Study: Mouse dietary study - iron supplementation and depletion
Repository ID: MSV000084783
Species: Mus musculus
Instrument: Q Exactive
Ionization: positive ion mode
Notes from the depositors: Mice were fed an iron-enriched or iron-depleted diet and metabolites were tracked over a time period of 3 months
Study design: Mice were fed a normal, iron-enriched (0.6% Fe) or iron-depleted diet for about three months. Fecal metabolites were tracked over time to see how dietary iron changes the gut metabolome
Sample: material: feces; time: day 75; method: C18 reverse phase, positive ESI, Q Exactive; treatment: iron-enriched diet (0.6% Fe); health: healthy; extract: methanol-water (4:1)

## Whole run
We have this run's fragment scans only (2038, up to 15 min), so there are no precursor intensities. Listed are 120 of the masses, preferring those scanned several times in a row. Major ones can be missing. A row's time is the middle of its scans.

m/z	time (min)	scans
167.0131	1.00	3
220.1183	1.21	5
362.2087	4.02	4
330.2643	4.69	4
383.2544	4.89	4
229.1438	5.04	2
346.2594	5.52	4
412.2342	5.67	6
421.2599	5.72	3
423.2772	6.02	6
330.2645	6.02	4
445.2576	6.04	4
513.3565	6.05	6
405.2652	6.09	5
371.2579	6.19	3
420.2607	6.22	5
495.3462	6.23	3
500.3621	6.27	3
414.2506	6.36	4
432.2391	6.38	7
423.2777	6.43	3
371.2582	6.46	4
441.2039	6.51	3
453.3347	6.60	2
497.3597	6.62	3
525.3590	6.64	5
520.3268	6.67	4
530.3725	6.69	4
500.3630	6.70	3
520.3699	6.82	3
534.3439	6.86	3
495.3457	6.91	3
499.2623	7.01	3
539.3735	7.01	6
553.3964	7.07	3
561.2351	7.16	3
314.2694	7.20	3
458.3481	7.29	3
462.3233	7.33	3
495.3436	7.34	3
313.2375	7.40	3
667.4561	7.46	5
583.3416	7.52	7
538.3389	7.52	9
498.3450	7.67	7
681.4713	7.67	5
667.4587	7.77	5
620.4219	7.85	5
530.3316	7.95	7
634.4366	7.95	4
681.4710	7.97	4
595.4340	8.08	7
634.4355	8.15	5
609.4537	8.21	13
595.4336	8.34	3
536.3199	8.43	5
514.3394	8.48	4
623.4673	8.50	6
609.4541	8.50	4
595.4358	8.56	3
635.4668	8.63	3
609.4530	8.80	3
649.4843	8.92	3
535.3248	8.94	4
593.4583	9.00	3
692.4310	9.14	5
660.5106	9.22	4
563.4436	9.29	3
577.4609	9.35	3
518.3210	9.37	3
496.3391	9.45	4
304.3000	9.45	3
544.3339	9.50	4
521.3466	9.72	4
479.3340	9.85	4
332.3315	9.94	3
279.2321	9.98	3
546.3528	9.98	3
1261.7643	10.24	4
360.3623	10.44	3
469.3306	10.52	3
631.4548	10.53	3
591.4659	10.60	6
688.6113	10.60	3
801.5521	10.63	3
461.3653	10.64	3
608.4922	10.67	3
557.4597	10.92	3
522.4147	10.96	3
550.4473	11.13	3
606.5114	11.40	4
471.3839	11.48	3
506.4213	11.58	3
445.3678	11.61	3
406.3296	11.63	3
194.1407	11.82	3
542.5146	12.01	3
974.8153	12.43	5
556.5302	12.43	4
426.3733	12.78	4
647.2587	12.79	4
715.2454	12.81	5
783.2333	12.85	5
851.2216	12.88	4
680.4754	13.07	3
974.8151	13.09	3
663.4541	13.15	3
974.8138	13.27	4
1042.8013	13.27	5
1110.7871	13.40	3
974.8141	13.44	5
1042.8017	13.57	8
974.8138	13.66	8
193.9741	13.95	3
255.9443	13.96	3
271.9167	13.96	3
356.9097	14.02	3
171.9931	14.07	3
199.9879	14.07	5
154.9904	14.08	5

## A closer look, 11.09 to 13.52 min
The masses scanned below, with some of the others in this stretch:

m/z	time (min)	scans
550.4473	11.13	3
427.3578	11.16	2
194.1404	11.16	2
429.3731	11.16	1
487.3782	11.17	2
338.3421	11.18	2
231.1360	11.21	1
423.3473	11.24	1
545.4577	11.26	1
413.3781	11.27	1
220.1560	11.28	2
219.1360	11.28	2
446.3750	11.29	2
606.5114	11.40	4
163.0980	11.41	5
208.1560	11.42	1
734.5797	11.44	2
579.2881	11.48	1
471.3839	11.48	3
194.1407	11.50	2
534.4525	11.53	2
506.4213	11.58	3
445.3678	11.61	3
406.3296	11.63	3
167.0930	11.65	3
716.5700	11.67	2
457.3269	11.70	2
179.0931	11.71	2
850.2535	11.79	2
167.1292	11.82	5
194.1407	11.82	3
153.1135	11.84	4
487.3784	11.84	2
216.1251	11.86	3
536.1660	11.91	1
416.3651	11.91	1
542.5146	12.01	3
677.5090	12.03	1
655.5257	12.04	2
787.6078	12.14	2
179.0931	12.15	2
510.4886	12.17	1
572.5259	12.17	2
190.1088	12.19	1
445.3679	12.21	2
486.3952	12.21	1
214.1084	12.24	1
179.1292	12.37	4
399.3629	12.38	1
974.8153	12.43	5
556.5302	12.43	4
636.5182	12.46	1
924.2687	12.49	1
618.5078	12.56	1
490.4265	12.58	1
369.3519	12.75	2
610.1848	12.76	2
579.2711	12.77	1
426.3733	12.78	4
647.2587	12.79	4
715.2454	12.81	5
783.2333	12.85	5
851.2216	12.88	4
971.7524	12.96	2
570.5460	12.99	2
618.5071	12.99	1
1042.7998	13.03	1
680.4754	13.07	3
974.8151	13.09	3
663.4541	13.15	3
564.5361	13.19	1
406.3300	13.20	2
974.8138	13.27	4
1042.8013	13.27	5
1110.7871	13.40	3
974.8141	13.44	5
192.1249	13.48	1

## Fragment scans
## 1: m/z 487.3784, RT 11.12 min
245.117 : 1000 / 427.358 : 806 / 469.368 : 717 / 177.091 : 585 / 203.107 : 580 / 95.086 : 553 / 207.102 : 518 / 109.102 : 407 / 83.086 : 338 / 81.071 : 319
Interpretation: Composition C31H51O4+; not identified further. Class: Prenol lipids.
Assigned peaks: 469.368 C31H49O3+ loss of H2O; 427.358 C29H47O2+ loss of C2H4O2; 245.117 C15H17O3+; 207.102 C12H15O3+; 203.107 C13H15O2+; 177.091 C11H13O2+; 109.102 C8H13+; 95.086 C7H11+; 83.086 C6H11+; 81.071 C6H9+

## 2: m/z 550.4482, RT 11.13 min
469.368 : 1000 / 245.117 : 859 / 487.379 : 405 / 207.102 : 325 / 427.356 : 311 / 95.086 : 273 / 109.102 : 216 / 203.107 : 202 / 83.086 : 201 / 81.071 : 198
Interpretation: Likely formula C33H56O5 ([M+NH4]+, ion C33H60NO5+).
Assigned peaks: 487.379 C31H51O4+; 469.368 C31H49O3+; 245.117 C15H17O3+; 207.102 C12H15O3+; 203.107 C13H15O2+; 109.102 C8H13+; 95.086 C7H11+; 83.086 C6H11+; 81.071 C6H9+

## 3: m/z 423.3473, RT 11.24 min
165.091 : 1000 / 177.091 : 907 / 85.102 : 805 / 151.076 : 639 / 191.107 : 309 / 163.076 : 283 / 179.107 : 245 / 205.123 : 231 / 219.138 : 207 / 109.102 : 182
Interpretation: Ion formula probably C26H47O4+.
Assigned peaks: 219.138 C14H19O2+; 205.123 C13H17O2+; 191.107 C12H15O2+; 179.107 C11H15O2+; 177.091 C11H13O2+; 165.091 C10H13O2+; 163.076 C10H11O2+; 151.076 C9H11O2+; 109.102 C8H13+; 85.102 C6H13+

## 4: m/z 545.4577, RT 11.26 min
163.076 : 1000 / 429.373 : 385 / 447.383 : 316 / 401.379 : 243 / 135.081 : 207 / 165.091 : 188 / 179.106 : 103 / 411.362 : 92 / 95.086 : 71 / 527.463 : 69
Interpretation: Level 4: C35H61O4+.
Assigned peaks: 447.383 C29H51O3+ loss of C6H10O; 429.373 C29H49O2+; 411.362 C29H47O+; 401.379 C28H49O+; 179.106 C11H15O2+; 165.091 C10H13O2+; 163.076 C10H11O2+; 135.081 C9H11O+; 95.086 C7H11+

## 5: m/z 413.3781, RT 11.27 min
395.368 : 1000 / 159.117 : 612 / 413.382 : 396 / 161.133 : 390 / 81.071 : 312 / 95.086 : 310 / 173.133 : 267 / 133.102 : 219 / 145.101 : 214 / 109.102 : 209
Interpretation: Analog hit: 7alpha-Hydroxycholesterol | CC(C)CCCC(C)C1CCC2C3C(O)C=C4CC(O)CCC4(C)C3CCC12C | [M+H-H2O]+ | delta +28.0313 | +C2H4. That gives C29H49O+.
Assigned peaks: 413.382 C29H49O+ precursor; 395.368 C29H47+ loss of H2O; 173.133 C13H17+; 161.133 C12H17+; 159.117 C12H15+; 145.101 C11H13+; 133.102 C10H13+; 109.102 C8H13+; 95.086 C7H11+; 81.071 C6H9+

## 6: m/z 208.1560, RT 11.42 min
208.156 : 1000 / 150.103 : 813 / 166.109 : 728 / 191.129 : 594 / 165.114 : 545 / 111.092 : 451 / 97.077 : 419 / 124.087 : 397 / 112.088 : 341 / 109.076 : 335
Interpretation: Composition C10H18N5+; not identified further.
Assigned peaks: 208.156 C10H18N5+ precursor; 191.129 C10H15N4+ loss of NH3; 166.109 C7H12N5+ loss of C3H6; 165.114 C8H13N4+ loss of C2H5N; 150.103 C8H12N3+ loss of C2H6N2; 124.087 C6H10N3+ loss of C4H8N2; 112.088 C5H10N3+ loss of C5H8N2; 111.092 C6H11N2+ loss of C4H7N3; 109.076 C6H9N2+ loss of C4H9N3; 97.077 C5H9N2+

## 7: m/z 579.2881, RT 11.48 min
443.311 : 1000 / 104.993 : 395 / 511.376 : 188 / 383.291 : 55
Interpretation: Formula candidates: C24H43N4O12+ 0.10.

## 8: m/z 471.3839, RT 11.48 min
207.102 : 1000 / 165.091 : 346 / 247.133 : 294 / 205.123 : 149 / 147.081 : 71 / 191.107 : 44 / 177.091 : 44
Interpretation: Composition C31H51O3+; not identified further. Class: Prenol lipids.
Assigned peaks: 247.133 C15H19O3+; 207.102 C12H15O3+; 205.123 C13H17O2+; 191.107 C12H15O2+; 177.091 C11H13O2+; 165.091 C10H13O2+; 147.081 C10H11O+

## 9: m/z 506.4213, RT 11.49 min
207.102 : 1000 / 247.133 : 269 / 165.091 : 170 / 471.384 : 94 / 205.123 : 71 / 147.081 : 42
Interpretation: Composition C31H56NO4+; not identified further. Class: Prenol lipids.
Assigned peaks: 471.384 C31H51O3+ loss of H2O + NH3; 247.133 C15H19O3+; 207.102 C12H15O3+; 205.123 C13H17O2+; 165.091 C10H13O2+; 147.081 C10H11O+

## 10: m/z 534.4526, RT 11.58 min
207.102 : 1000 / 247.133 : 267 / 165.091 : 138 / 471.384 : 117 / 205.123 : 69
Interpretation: Composition C33H60NO4+; not identified further. Class: Prenol lipids.
Assigned peaks: 471.384 C31H51O3+; 247.133 C15H19O3+; 207.102 C12H15O3+; 205.123 C13H17O2+; 165.091 C10H13O2+

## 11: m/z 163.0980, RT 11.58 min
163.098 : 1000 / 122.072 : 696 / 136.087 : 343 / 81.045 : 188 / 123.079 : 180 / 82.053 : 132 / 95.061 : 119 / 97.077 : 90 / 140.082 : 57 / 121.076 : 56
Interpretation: Composition C8H11N4+; not identified further.
Assigned peaks: 163.098 C8H11N4+ precursor; 136.087 C7H10N3+ loss of HCN; 123.079 C6H9N3+•; 122.072 C6H8N3+ loss of C2H3N; 121.076 C7H9N2+ loss of CH2N2; 97.077 C5H9N2+ loss of C3H2N2; 95.061 C5H7N2+ loss of C3H4N2; 81.045 C4H5N2+ loss of C4H6N2

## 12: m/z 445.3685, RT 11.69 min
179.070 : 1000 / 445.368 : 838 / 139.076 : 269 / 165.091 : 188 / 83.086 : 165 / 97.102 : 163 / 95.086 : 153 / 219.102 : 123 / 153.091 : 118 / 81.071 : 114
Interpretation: Composition C29H49O3+; not identified further.
Assigned peaks: 445.368 C29H49O3+ precursor; 219.102 C13H15O3+; 179.070 C10H11O3+; 165.091 C10H13O2+; 153.091 C9H13O2+; 139.076 C8H11O2+; 97.102 C7H13+; 95.086 C7H11+; 83.086 C6H11+; 81.071 C6H9+

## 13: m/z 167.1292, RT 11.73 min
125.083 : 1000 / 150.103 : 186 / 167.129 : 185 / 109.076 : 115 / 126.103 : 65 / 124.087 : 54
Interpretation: Likely formula C8H14N4 ([M+H]+, ion C8H15N4+).
Assigned peaks: 167.129 C8H15N4+ precursor; 150.103 C8H12N3+ loss of NH3; 126.103 C6H12N3+ loss of C2H3N; 125.083 C5H9N4+ loss of C3H6; 124.087 C6H10N3+ loss of C2H5N; 109.076 C6H9N2+ loss of C2H6N2

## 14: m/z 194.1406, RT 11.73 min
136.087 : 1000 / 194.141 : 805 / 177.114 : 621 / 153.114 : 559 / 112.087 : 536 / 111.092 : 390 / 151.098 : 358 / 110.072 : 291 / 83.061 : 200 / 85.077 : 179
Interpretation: Composition C9H16N5+; not identified further.
Assigned peaks: 194.141 C9H16N5+ precursor; 153.114 C7H13N4+ loss of C2H3N; 151.098 C7H11N4+ loss of C2H5N; 136.087 C7H10N3+ loss of C2H6N2; 112.087 C5H10N3+ loss of C4H6N2; 111.092 C6H11N2+ loss of C3H5N3; 110.072 C5H8N3+ loss of C4H8N2; 85.077 C4H9N2+; 83.061 C4H7N2+

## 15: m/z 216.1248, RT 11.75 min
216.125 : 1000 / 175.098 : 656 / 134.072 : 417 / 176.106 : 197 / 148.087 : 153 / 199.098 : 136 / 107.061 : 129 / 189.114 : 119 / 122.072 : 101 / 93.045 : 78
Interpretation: Composition C11H14N5+; not identified further.
Assigned peaks: 216.125 C11H14N5+ precursor; 199.098 C11H11N4+ loss of NH3; 189.114 C10H13N4+ loss of HCN; 176.106 C9H12N4+•; 175.098 C9H11N4+ loss of C2H3N; 148.087 C8H10N3+ loss of C3H4N2; 134.072 C7H8N3+ loss of C4H6N2; 122.072 C6H8N3+ loss of C5H6N2; 107.061 C6H7N2+; 93.045 C5H5N2+

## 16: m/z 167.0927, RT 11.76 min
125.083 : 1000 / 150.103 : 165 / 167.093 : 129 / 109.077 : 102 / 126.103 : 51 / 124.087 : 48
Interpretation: Likely formula C7H10N4O ([M+H]+, ion C7H11N4O+). Class: Organonitrogen compounds.
Assigned peaks: 167.093 C7H11N4O+ precursor; 125.083 C5H9N4+ loss of C2H2O; 124.087 C6H10N3+ loss of HNCO; 109.077 C6H9N2+ loss of CH2N2O
Ranked candidates for C7H10N4O [M+H]+: CC(=O)Nc1nc(C)nc(C)n1 (in silico): 0.06; CC(=O)Nc1nnc(C)c(C)n1 (in silico): 0.05; N-[6-(methylamino)pyrimidin-4-yl]acetamide, CNc1cc(NC(C)=O)ncn1: 0.04; other: 0.85

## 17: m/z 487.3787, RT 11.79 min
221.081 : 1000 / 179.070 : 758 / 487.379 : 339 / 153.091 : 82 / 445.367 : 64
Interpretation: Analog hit: alpha-TOCHOPHERYL ACETATE | CC(=O)Oc1c(C)c(C)c2c(c1C)CCC(C)(CCCC(C)CCCC(C)CCCC(C)C)O2 | [M+H]+ | delta +13.9793 | +O -H2. So [M+H]+ of C31H50O4. The formula is firmer than the structure.
Assigned peaks: 487.379 C31H51O4+ precursor; 221.081 C12H13O4+; 179.070 C10H11O3+; 153.091 C9H13O2+

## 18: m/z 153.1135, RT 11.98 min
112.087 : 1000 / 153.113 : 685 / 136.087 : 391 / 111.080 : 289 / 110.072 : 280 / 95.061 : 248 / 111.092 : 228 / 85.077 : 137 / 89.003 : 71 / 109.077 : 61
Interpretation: Composition C7H13N4+; not identified further.
Assigned peaks: 153.113 C7H13N4+ precursor; 136.087 C7H10N3+ loss of NH3; 112.087 C5H10N3+ loss of C2H3N; 111.092 C6H11N2+ loss of CH2N2; 110.072 C5H8N3+ loss of C2H5N; 109.077 C6H9N2+ loss of CH4N2; 95.061 C5H7N2+ loss of C2H6N2; 85.077 C4H9N2+ loss of C3H4N2

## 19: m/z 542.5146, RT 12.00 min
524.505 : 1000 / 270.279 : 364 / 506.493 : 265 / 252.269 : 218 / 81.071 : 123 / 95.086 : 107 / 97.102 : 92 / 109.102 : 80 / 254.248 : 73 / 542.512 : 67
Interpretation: Likely formula C33H67NO4 ([M+H]+, ion C33H68NO4+). Class: Sphingolipids.
Assigned peaks: 542.512 C33H68NO4+ precursor; 524.505 C33H66NO3+ loss of H2O; 506.493 C33H64NO2+ loss of 2 H2O; 270.279 C17H36NO+; 254.248 C16H32NO+; 252.269 C17H34N+; 109.102 C8H13+; 97.102 C7H13+; 95.086 C7H11+; 81.071 C6H9+

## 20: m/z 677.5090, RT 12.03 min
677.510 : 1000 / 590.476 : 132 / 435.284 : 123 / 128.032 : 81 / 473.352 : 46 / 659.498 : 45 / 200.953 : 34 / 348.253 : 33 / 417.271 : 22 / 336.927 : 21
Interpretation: Likely formula C37H70N2O7 ([M+Na]+, ion C37H70N2NaO7+).
Assigned peaks: 677.510 C37H70N2NaO7+ precursor; 659.498 C37H68N2NaO6+ loss of H2O; 590.476 C34H65NNaO5+ loss of C3H5NO2; 473.352 C27H48NNaO4+•; 435.284 C22H40N2NaO5+; 128.032 C3H7NNaO3+
Ranked candidates for C37H70N2O7 [M+Na]+: CC(C)CCCCCCCCCCCC(=O)OC(CCCCCCCCCCCC(C)C)CC(=O)NCC(=O)NC(CO)C(=O)O: 0.50; NAGlySer 15:0/17:0, CCCCCCCCCCCCCCC(=O)OC(CCCCCCCC)CCCCCCCC(=O)NCC(=O)NC(CO)C(=O)O: 0.11; CCCC(C)CCCCCCCCCC(CC(=O)NCC(=O)NC(CO)C(=O)O)OC(=O)CCCCCCCCCCCC(C)C: 0.04; other: 0.35

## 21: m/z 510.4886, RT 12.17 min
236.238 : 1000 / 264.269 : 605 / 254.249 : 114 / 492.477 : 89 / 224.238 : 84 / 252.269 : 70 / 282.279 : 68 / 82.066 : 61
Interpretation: ceramide; Cer 32:1;O2; C32H63NO3; [M+H]+. Only the total of carbons and double bonds is known.
Assigned peaks: 492.477 C32H62NO2+ loss of H2O; 282.279 C18H36NO+; 264.269 C18H34N+; 254.249 C16H32NO+; 252.269 C17H34N+; 236.238 C16H30N+; 224.238 C15H30N+; 82.066 C5H8N+

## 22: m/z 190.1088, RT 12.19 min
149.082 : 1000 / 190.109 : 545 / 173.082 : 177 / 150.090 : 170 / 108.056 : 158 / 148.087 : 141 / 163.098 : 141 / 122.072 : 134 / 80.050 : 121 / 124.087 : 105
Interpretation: Composition C9H12N5+; not identified further.
Assigned peaks: 190.109 C9H12N5+ precursor; 173.082 C9H9N4+ loss of NH3; 163.098 C8H11N4+ loss of HCN; 150.090 C7H10N4+•; 149.082 C7H9N4+ loss of C2H3N; 148.087 C8H10N3+ loss of CH2N2; 124.087 C6H10N3+ loss of C3H2N2; 122.072 C6H8N3+ loss of C3H4N2; 108.056 C5H6N3+ loss of C4H6N2; 80.050 C5H6N+

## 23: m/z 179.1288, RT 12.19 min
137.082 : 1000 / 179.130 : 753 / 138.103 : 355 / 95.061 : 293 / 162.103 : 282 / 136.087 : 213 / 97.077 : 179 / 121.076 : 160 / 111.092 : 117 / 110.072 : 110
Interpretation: Composition C9H15N4+; not identified further.
Assigned peaks: 179.130 C9H15N4+ precursor; 162.103 C9H12N3+ loss of NH3; 138.103 C7H12N3+ loss of C2H3N; 137.082 C6H9N4+ loss of C3H6; 136.087 C7H10N3+ loss of C2H5N; 121.076 C7H9N2+ loss of C2H6N2; 111.092 C6H11N2+ loss of C3H4N2; 110.072 C5H8N3+ loss of C4H7N; 97.077 C5H9N2+ loss of C4H6N2; 95.061 C5H7N2+ loss of C4H8N2

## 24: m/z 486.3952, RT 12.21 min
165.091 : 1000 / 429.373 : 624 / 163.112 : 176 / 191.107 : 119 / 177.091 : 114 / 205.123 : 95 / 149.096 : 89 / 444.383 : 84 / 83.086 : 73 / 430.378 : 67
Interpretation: Composition C31H52NO3+; not identified further. Class: Prenol lipids.
Assigned peaks: 444.383 C29H50NO2+ loss of C2H2O; 429.373 C29H49O2+ loss of C2H3NO; 205.123 C13H17O2+; 191.107 C12H15O2+; 177.091 C11H13O2+; 165.091 C10H13O2+; 163.112 C11H15O+; 149.096 C10H13O+; 83.086 C6H11+

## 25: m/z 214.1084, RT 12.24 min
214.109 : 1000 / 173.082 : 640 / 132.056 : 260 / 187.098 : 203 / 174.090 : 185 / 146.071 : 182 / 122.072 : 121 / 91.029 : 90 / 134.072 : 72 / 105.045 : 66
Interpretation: Composition C11H12N5+; not identified further.
Assigned peaks: 214.109 C11H12N5+ precursor; 187.098 C10H11N4+ loss of HCN; 174.090 C9H10N4+•; 173.082 C9H9N4+ loss of C2H3N; 146.071 C8H8N3+ loss of C3H4N2; 134.072 C7H8N3+ loss of C4H4N2; 132.056 C7H6N3+ loss of C4H6N2; 122.072 C6H8N3+ loss of C5H4N2; 105.045 C6H5N2+; 91.029 C5H3N2+

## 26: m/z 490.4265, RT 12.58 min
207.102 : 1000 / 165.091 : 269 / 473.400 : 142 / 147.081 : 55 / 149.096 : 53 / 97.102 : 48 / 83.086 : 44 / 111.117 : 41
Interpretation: Putatively alpha-TOCHOPHERYL ACETATE (C31H52O3, [M+NH4]+): CC(=O)Oc1c(C)c(C)c2c(c1C)CCC(C)(CCCC(C)CCCC(C)CCCC(C)C)O2 Chain, branch and double-bond positions are not determined. Class: Prenol lipids.
Assigned peaks: 207.102 C12H15O3+; 165.091 C10H13O2+; 149.096 C10H13O+; 147.081 C10H11O+; 111.117 C8H15+; 97.102 C7H13+; 83.086 C6H11+

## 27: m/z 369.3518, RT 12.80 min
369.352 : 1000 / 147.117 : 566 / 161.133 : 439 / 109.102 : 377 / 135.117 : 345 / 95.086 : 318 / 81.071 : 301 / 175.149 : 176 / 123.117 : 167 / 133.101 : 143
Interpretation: Composition C27H45+; not identified further. Class: Steroids and steroid derivatives.
Assigned peaks: 369.352 C27H45+ precursor; 175.149 C13H19+; 161.133 C12H17+; 147.117 C11H15+; 135.117 C10H15+; 133.101 C10H13+; 123.117 C9H15+; 109.102 C8H13+; 95.086 C7H11+; 81.071 C6H9+

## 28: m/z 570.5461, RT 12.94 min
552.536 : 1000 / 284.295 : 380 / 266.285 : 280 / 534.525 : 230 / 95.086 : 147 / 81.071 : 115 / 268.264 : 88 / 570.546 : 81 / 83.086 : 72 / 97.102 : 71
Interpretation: Likely formula C35H71NO4 ([M+H]+, ion C35H72NO4+). Class: Sphingolipids.
Assigned peaks: 570.546 C35H72NO4+ precursor; 552.536 C35H70NO3+ loss of H2O; 534.525 C35H68NO2+ loss of 2 H2O; 284.295 C18H38NO+; 268.264 C17H34NO+; 266.285 C18H36N+; 97.102 C7H13+; 95.086 C7H11+; 83.086 C6H11+; 81.071 C6H9+

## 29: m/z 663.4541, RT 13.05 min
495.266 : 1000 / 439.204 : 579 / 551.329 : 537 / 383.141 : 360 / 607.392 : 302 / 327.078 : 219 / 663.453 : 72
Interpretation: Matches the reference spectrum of Tris(2,4-di-tert-butylphenyl)phosphate. Formula C42H63O4P, ion [M+H]+, structure CC(C)(C)c1ccc(OP(=O)(Oc2ccc(C(C)(C)C)cc2C(C)(C)C)Oc2ccc(C(C)(C)C)cc2C(C)(C)C)c(C(C)(C)C)c1. Compound class: Organic phosphoric acids and derivatives.
Assigned peaks: 663.453 C42H64O4P+ precursor; 607.392 C38H56O4P+ loss of C4H8; 551.329 C34H48O4P+; 495.266 C30H40O4P+; 439.204 C26H32O4P+; 383.141 C22H24O4P+

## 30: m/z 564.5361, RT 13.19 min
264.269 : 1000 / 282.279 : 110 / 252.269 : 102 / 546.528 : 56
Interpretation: ceramide; Cer 18:1;O2/18:1; C36H69NO3; [M+H]+.
Assigned peaks: 546.528 C36H68NO2+ loss of H2O; 282.279 C18H36NO+; 264.269 C18H34N+; 252.269 C17H34N+

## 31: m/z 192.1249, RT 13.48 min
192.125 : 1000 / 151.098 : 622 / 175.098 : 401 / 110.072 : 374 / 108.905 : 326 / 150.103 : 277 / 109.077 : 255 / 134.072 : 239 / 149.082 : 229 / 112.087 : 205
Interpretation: Composition C9H14N5+; not identified further.
Assigned peaks: 192.125 C9H14N5+ precursor; 175.098 C9H11N4+ loss of NH3; 151.098 C7H11N4+ loss of C2H3N; 150.103 C8H12N3+ loss of CH2N2; 149.082 C7H9N4+ loss of C2H5N; 134.072 C7H8N3+ loss of C2H6N2; 112.087 C5H10N3+ loss of C4H4N2; 110.072 C5H8N3+ loss of C4H6N2; 109.077 C6H9N2+ loss of C3H5N3

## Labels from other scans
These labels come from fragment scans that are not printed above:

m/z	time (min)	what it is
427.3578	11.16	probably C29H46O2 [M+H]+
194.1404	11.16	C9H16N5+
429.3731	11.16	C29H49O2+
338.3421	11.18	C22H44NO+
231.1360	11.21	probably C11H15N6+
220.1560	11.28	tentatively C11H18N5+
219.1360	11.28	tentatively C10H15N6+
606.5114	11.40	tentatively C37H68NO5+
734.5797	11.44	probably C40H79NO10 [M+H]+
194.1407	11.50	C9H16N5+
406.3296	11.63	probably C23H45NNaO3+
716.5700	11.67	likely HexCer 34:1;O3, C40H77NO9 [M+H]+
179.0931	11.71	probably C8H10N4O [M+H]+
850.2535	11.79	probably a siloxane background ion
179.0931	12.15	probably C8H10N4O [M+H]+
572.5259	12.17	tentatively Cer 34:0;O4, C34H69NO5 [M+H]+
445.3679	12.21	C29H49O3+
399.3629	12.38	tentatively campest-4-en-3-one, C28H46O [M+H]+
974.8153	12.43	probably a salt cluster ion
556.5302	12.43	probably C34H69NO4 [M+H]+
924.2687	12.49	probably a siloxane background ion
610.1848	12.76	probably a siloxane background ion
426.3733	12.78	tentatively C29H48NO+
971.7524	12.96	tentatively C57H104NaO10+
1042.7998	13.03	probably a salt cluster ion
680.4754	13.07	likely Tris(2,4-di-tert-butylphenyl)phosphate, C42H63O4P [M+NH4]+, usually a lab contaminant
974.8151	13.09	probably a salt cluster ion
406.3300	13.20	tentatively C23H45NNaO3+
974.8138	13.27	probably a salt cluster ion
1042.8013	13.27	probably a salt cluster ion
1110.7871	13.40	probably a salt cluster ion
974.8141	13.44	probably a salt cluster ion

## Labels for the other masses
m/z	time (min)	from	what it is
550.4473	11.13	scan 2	probably C33H56O5 [M+NH4]+
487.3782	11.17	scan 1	C31H51O4+
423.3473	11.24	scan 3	tentatively C26H47O4+
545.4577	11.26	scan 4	C35H61O4+
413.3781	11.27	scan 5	C29H49O+
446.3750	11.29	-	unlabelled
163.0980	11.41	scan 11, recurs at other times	C8H11N4+ (perhaps background, or a peak's tail)
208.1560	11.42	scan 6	C10H18N5+
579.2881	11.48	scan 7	unlabelled
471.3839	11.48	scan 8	C31H51O3+
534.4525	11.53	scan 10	C33H60NO4+
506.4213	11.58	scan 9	C31H56NO4+
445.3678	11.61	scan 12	C29H49O3+
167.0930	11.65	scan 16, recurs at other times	probably C7H10N4O [M+H]+ (perhaps background, or a peak's tail)
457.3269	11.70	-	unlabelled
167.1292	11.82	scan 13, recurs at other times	probably C8H14N4 [M+H]+ (perhaps background, or a peak's tail)
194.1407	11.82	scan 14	C9H16N5+
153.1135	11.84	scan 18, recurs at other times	C7H13N4+ (perhaps background, or a peak's tail)
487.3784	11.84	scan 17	probably C31H50O4 [M+H]+
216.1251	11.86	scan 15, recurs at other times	C11H14N5+ (perhaps background, or a peak's tail)
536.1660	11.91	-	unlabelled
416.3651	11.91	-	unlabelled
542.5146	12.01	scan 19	probably C33H67NO4 [M+H]+
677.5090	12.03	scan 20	probably C37H70N2O7 [M+Na]+
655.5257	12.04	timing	probably [M+H]+ of the molecule that gives 677.5090 (C37H70N2O7)
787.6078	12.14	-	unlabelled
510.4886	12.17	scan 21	Cer 32:1;O2, C32H63NO3 [M+H]+
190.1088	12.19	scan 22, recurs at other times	C9H12N5+ (perhaps background, or a peak's tail)
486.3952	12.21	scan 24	C31H52NO3+
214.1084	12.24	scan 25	C11H12N5+
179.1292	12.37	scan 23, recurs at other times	C9H15N4+ (perhaps background, or a peak's tail)
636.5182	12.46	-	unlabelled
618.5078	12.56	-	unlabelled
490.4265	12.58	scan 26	putatively alpha-TOCHOPHERYL ACETATE or an isomer, C31H52O3 [M+NH4]+
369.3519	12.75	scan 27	C27H45+
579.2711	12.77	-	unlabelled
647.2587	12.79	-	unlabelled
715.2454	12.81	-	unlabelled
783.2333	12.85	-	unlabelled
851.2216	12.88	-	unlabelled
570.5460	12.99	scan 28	probably C35H71NO4 [M+H]+
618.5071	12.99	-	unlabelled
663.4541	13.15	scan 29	putatively Tris(2,4-di-tert-butylphenyl)phosphate, C42H63O4P [M+H]+, usually a lab contaminant
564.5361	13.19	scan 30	Cer 18:1;O2/18:1, C36H69NO3 [M+H]+
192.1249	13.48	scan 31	C9H14N5+

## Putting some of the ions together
- At 12.03 min, 2 masses probably come from one molecule, C37H70N2O7: 677.5090 [M+Na]+ and 655.5257 [M+H]+.